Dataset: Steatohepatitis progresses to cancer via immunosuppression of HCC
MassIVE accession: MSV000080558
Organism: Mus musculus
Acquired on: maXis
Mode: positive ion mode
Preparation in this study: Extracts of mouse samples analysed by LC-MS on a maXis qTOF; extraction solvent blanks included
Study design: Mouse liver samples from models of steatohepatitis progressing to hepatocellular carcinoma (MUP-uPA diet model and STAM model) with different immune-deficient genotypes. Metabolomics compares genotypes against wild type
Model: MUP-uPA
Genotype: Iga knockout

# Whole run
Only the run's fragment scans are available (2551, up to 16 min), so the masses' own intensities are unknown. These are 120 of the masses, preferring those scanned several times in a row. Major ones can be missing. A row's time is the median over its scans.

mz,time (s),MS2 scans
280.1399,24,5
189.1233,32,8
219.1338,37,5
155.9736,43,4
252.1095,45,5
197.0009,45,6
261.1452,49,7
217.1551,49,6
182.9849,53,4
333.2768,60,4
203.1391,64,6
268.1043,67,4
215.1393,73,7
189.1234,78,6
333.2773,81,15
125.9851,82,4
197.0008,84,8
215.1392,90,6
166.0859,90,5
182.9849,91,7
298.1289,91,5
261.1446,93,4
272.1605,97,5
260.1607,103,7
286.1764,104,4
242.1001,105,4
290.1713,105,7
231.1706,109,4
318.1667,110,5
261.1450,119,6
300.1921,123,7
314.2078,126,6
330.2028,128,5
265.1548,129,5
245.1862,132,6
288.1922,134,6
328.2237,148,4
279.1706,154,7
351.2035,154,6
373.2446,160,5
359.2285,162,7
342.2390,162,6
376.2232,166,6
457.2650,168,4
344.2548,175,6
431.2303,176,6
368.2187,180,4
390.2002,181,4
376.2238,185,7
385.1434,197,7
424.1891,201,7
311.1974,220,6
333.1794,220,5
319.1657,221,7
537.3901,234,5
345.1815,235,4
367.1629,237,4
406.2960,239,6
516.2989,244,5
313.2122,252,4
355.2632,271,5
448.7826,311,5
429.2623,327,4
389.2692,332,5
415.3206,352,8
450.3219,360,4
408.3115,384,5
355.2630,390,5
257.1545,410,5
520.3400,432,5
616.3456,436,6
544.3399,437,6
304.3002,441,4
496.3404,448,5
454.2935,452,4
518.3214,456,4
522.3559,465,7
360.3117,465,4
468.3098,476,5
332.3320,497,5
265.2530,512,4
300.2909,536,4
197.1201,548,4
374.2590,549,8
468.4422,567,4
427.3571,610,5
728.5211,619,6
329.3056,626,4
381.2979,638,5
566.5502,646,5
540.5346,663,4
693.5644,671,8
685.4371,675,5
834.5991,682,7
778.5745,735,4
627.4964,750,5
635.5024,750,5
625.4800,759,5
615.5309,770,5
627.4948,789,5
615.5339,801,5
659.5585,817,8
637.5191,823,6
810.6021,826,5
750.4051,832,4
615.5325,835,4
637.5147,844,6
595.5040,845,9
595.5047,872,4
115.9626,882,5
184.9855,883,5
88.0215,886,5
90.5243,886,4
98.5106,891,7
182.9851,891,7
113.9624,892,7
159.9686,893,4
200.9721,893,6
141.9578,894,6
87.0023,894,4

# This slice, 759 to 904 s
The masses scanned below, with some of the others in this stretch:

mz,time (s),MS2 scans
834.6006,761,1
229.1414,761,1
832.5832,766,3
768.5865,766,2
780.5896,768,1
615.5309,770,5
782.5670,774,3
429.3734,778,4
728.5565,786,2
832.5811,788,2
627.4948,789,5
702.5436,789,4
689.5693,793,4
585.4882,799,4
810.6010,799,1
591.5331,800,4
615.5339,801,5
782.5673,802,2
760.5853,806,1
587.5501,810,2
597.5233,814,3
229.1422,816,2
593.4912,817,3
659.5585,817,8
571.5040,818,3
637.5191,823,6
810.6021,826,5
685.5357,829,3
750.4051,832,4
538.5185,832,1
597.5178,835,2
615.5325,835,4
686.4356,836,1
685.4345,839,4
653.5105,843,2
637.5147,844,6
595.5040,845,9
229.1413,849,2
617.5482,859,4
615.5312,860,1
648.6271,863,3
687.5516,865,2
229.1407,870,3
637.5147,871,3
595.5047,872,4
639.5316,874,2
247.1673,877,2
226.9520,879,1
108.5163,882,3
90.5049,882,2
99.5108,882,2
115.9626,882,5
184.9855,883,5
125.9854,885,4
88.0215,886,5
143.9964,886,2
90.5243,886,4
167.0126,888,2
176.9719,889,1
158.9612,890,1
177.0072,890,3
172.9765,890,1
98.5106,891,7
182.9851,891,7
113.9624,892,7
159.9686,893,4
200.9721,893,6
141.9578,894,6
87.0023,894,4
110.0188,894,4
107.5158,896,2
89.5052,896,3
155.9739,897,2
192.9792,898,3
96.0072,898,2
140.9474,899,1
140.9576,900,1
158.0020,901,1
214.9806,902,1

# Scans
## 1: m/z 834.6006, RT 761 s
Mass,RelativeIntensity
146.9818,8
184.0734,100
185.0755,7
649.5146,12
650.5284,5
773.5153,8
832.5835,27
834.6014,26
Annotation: [M+H]+ of PC 40:6, C48H84NO8P.
Peaks: 184.0734: C5H15NO4P+; 834.6014: C48H85NO8P+ (precursor)

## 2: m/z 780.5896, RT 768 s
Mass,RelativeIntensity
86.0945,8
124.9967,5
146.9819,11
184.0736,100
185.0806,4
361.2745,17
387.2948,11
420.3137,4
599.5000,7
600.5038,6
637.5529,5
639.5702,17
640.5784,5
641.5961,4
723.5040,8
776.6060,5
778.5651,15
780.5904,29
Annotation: Ion formula C45H83NO7P+; adduct and structure open. Class: Glycerophospholipids.
Peaks: 184.0736: C5H15NO4P+; 185.0806: C9H13O4+; 599.5000: C39H67O4+ (C6H16NO3P lost); 639.5702: C43H75O3+ (C2H8NO4P lost); 640.5784: C39H79NO3P+ (C6H4O4 lost); 780.5904: C45H83NO7P+ (precursor)

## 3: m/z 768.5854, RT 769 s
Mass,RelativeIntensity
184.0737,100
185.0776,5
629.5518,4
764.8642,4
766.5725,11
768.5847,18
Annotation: Ion formula probably C44H83NO7P+. This scan alone may not settle the call.

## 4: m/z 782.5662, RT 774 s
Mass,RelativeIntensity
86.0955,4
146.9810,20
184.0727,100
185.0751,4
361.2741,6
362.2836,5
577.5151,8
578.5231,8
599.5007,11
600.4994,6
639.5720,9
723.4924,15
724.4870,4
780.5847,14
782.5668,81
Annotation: Ion formula C42H82NNaO8P+; adduct and structure open. Class: Glycerophospholipids.
Peaks: 86.0955: C5H12N+; 146.9810: C2H5NaO4P+; 361.2741: C23H37O3+; 362.2836: C26H36N+; 723.4924: C39H73NaO8P+ (C3H9N lost); 724.4870: C38H72NNaO8P+ (C4H10 lost); 782.5668: C42H82NNaO8P+ (precursor)

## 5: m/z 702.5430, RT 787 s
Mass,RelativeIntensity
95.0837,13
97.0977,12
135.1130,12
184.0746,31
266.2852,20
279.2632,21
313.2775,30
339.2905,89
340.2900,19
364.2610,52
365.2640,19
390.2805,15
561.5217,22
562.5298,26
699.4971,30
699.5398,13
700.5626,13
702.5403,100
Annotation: Ion formula C39H77NO7P+; adduct and structure open. Class: Glycerophospholipids.
Peaks: 339.2905: C24H37N+•; 561.5217: C37H69O3+ (C2H8NO4P lost); 562.5298: C33H73NO3P+ (C6H4O4 lost); 702.5403: C39H77NO7P+ (precursor)

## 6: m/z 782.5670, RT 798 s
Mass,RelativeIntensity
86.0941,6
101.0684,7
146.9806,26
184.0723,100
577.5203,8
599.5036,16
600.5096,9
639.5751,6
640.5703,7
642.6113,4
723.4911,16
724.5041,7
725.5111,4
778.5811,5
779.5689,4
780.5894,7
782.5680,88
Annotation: Ion formula C42H82NNaO8P+; adduct and structure open. Class: Glycerophospholipids.
Peaks: 146.9806: C2H5NaO4P+; 599.5036: C39H67O4+; 642.6113: C41H81NNaO2+ (CHO6P lost); 723.4911: C39H73NaO8P+ (C3H9N lost); 782.5680: C42H82NNaO8P+ (precursor)

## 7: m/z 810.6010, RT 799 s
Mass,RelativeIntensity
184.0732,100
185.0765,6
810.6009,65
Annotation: Ion C46H85NO8P+, likely [M+H]+ of C46H84NO8P; structure open. Class: Glycerophospholipids.
Peaks: 184.0732: C5H15NO4P+; 810.6009: C46H85NO8P+ (precursor)

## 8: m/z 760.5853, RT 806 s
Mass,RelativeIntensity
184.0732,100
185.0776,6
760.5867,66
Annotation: Ion C42H83NO8P+, likely [M+H]+ of C42H82NO8P; structure open. Class: Glycerophospholipids.
Peaks: 184.0732: C5H15NO4P+; 760.5867: C42H83NO8P+ (precursor)

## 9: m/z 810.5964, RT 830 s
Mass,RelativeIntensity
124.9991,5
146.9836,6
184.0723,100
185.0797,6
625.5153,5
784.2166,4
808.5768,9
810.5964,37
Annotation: Ion C46H85NO8P+, likely [M+H]+ of C46H84NO8P; structure open. Class: Glycerophospholipids.
Peaks: 124.9991: C2H6O4P+; 146.9836: C4H4O4P+; 184.0723: C5H15NO4P+; 185.0797: C9H13O4+; 810.5964: C46H85NO8P+ (precursor)

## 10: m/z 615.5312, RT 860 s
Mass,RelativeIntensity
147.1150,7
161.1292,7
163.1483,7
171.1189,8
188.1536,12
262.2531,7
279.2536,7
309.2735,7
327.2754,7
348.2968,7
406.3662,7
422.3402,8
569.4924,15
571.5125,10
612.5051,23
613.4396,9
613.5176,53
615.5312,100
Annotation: Ion formula probably C40H71O4+. This scan alone may not settle the call.

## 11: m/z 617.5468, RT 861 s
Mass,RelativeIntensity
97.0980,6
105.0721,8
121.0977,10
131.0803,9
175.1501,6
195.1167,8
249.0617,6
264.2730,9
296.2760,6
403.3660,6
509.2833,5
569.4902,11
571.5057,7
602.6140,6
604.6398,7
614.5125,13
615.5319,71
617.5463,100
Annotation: By mass alone: 131.0803 C5H11N2O2+.

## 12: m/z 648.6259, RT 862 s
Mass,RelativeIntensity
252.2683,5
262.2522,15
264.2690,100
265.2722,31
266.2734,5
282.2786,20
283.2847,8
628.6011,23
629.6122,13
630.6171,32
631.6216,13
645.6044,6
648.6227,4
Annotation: Fragments are those of a ceramide. Mass fits Cer 18:1;O2/24:1, C42H81NO3, as [M+H]+.
Peaks: 252.2683: C17H34N+; 262.2522: C18H32N+; 264.2690: C18H34N+; 282.2786: C18H36NO+; 630.6171: C42H80NO2+ (H2O lost); 648.6227: C42H82NO3+ (precursor)

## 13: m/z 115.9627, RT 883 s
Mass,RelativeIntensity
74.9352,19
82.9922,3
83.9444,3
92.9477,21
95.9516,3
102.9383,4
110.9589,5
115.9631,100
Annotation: Reads as inorganic or metal-containing ion. This scan alone may not settle the call.

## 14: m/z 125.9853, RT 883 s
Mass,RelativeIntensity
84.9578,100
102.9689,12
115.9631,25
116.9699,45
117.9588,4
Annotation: Reads as inorganic or metal-containing ion.

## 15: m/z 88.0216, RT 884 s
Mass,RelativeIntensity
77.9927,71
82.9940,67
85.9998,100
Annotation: Ion formula probably C3H6NS+. This scan alone may not settle the call.

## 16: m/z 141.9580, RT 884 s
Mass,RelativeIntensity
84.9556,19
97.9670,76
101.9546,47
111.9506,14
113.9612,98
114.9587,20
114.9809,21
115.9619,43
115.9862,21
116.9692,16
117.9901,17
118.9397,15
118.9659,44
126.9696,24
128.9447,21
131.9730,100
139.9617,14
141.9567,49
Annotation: Reads as inorganic or metal-containing ion.

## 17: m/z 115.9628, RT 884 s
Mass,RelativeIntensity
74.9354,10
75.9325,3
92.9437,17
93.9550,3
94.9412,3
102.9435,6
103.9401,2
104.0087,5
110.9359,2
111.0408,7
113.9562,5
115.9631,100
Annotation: Reads as inorganic or metal-containing ion.

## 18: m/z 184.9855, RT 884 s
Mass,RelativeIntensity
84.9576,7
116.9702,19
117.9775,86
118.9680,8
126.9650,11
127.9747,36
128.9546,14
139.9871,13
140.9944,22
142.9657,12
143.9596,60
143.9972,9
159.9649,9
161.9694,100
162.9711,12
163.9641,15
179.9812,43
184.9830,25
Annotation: Reads as inorganic or metal-containing ion.

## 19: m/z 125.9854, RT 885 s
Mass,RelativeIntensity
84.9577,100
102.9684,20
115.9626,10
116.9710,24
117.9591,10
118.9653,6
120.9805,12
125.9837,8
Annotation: Reads as inorganic or metal-containing ion.

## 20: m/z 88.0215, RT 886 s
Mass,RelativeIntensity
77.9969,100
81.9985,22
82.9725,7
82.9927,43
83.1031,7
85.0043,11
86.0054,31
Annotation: Ion formula C3H6NS+; adduct and structure open. This scan alone may not settle the call.

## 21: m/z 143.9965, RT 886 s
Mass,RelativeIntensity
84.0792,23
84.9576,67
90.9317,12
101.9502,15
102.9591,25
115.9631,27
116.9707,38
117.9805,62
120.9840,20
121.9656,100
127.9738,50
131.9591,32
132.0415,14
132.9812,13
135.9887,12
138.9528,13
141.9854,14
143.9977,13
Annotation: Reads as inorganic or metal-containing ion.

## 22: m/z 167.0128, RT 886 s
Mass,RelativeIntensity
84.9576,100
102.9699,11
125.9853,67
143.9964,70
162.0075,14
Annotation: Reads as inorganic or metal-containing ion.

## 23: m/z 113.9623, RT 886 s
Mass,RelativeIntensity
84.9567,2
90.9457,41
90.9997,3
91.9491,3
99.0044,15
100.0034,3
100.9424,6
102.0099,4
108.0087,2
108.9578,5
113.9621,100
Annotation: Reads as inorganic or metal-containing ion. This scan alone may not settle the call.

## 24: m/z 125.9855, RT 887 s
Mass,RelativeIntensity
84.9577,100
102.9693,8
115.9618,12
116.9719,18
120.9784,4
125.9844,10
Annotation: Reads as inorganic or metal-containing ion.

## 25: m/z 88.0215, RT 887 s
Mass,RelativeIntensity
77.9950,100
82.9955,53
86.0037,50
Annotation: Ion formula C3H6NS+; adduct and structure open. This scan alone may not settle the call.

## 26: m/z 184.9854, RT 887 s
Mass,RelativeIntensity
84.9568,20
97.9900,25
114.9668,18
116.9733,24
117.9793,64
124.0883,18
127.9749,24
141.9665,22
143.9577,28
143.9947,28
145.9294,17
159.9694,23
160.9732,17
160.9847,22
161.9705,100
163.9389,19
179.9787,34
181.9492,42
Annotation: Reads as inorganic or metal-containing ion.

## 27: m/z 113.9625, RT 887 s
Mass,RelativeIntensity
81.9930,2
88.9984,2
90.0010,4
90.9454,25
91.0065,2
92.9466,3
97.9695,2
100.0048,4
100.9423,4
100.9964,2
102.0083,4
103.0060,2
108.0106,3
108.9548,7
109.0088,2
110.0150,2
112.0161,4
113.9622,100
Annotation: Reads as inorganic or metal-containing ion. This scan alone may not settle the call.

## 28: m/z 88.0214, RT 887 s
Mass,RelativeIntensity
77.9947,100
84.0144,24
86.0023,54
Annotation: Ion formula C3H6NS+; adduct and structure open. This scan alone may not settle the call.

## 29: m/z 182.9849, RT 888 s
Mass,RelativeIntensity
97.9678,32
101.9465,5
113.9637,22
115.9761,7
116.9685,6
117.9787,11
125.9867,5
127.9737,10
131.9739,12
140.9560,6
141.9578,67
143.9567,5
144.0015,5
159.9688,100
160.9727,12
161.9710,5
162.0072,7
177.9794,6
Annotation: Reads as inorganic or metal-containing ion.

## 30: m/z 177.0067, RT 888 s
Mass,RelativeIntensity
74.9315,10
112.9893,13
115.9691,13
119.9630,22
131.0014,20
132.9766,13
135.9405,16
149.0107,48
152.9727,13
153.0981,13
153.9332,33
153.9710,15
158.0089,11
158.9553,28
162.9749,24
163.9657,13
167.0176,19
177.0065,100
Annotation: Reads as inorganic or metal-containing ion.

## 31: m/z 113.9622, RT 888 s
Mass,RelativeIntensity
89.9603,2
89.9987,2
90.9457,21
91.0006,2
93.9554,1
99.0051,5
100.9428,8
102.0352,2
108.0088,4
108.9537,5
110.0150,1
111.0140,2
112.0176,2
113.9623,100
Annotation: Reads as inorganic or metal-containing ion. This scan alone may not settle the call.

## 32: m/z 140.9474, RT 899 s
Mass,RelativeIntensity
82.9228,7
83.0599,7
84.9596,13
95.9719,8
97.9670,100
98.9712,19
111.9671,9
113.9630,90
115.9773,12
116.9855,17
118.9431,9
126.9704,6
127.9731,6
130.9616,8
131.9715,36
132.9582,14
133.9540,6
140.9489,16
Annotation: Reads as inorganic or metal-containing ion.

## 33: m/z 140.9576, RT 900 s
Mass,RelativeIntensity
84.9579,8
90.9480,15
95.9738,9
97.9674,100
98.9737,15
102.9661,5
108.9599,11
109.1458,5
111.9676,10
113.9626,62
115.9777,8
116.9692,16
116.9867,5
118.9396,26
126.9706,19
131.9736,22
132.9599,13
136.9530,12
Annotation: Reads as inorganic or metal-containing ion.

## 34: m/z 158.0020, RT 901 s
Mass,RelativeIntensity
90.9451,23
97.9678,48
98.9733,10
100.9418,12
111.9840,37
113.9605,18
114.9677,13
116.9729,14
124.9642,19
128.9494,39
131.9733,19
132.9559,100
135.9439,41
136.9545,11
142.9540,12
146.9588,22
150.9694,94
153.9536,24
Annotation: Reads as inorganic or metal-containing ion.

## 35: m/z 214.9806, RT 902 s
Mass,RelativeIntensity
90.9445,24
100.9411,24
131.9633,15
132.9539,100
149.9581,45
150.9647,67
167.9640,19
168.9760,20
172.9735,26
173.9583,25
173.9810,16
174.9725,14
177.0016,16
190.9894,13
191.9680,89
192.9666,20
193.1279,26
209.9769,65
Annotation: Reads as inorganic or metal-containing ion.

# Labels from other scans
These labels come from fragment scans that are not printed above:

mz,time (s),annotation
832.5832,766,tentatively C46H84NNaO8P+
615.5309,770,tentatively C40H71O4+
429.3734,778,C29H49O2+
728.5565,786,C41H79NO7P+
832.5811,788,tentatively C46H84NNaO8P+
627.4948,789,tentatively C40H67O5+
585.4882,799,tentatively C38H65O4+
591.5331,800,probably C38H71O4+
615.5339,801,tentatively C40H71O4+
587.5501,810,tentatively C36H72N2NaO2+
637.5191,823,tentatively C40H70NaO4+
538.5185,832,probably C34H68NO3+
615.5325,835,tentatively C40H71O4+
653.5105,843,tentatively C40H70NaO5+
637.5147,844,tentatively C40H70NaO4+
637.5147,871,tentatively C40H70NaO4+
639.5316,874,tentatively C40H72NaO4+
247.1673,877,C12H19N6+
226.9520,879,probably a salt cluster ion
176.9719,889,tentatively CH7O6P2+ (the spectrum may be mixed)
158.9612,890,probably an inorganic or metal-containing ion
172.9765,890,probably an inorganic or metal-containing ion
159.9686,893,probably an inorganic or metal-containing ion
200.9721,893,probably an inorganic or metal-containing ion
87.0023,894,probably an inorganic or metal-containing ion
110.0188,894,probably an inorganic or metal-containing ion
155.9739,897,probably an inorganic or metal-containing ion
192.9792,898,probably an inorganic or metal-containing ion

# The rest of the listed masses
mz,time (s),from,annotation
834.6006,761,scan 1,"PC 40:6, C48H84NO8P [M+H]+"
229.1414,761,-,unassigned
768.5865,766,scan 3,tentatively C44H83NO7P+
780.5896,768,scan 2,C45H83NO7P+
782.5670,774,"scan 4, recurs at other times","C42H82NNaO8P+ (perhaps background, or a peak's tail)"
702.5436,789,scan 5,C39H77NO7P+
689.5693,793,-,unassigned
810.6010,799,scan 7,probably C46H84NO8P [M+H]+
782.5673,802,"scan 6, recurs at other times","C42H82NNaO8P+ (perhaps background, or a peak's tail)"
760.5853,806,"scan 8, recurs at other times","probably C42H82NO8P [M+H]+ (perhaps background, or a peak's tail)"
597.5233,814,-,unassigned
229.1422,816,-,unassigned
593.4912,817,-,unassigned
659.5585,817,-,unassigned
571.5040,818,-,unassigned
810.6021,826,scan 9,probably C46H84NO8P [M+H]+
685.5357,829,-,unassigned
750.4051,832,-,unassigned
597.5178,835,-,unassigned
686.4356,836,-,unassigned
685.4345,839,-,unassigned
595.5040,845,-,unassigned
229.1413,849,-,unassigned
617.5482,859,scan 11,unassigned
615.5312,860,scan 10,tentatively C40H71O4+
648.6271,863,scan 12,"Cer 18:1;O2/24:1, C42H81NO3 [M+H]+"
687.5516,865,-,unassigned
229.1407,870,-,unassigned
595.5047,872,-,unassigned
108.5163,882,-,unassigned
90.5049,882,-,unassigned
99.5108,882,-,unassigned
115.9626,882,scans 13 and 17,probably an inorganic or metal-containing ion
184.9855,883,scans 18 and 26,probably an inorganic or metal-containing ion
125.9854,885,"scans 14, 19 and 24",probably an inorganic or metal-containing ion
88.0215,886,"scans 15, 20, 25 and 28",tentatively C3H6NS+
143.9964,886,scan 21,probably an inorganic or metal-containing ion
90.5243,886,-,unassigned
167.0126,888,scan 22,probably an inorganic or metal-containing ion
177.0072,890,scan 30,probably an inorganic or metal-containing ion
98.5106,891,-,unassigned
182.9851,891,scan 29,probably an inorganic or metal-containing ion
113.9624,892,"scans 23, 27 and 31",probably an inorganic or metal-containing ion
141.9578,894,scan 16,probably an inorganic or metal-containing ion
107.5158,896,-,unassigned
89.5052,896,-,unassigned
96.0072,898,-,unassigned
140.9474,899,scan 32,probably an inorganic or metal-containing ion
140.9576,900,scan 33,probably an inorganic or metal-containing ion
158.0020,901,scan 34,probably an inorganic or metal-containing ion
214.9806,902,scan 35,probably an inorganic or metal-containing ion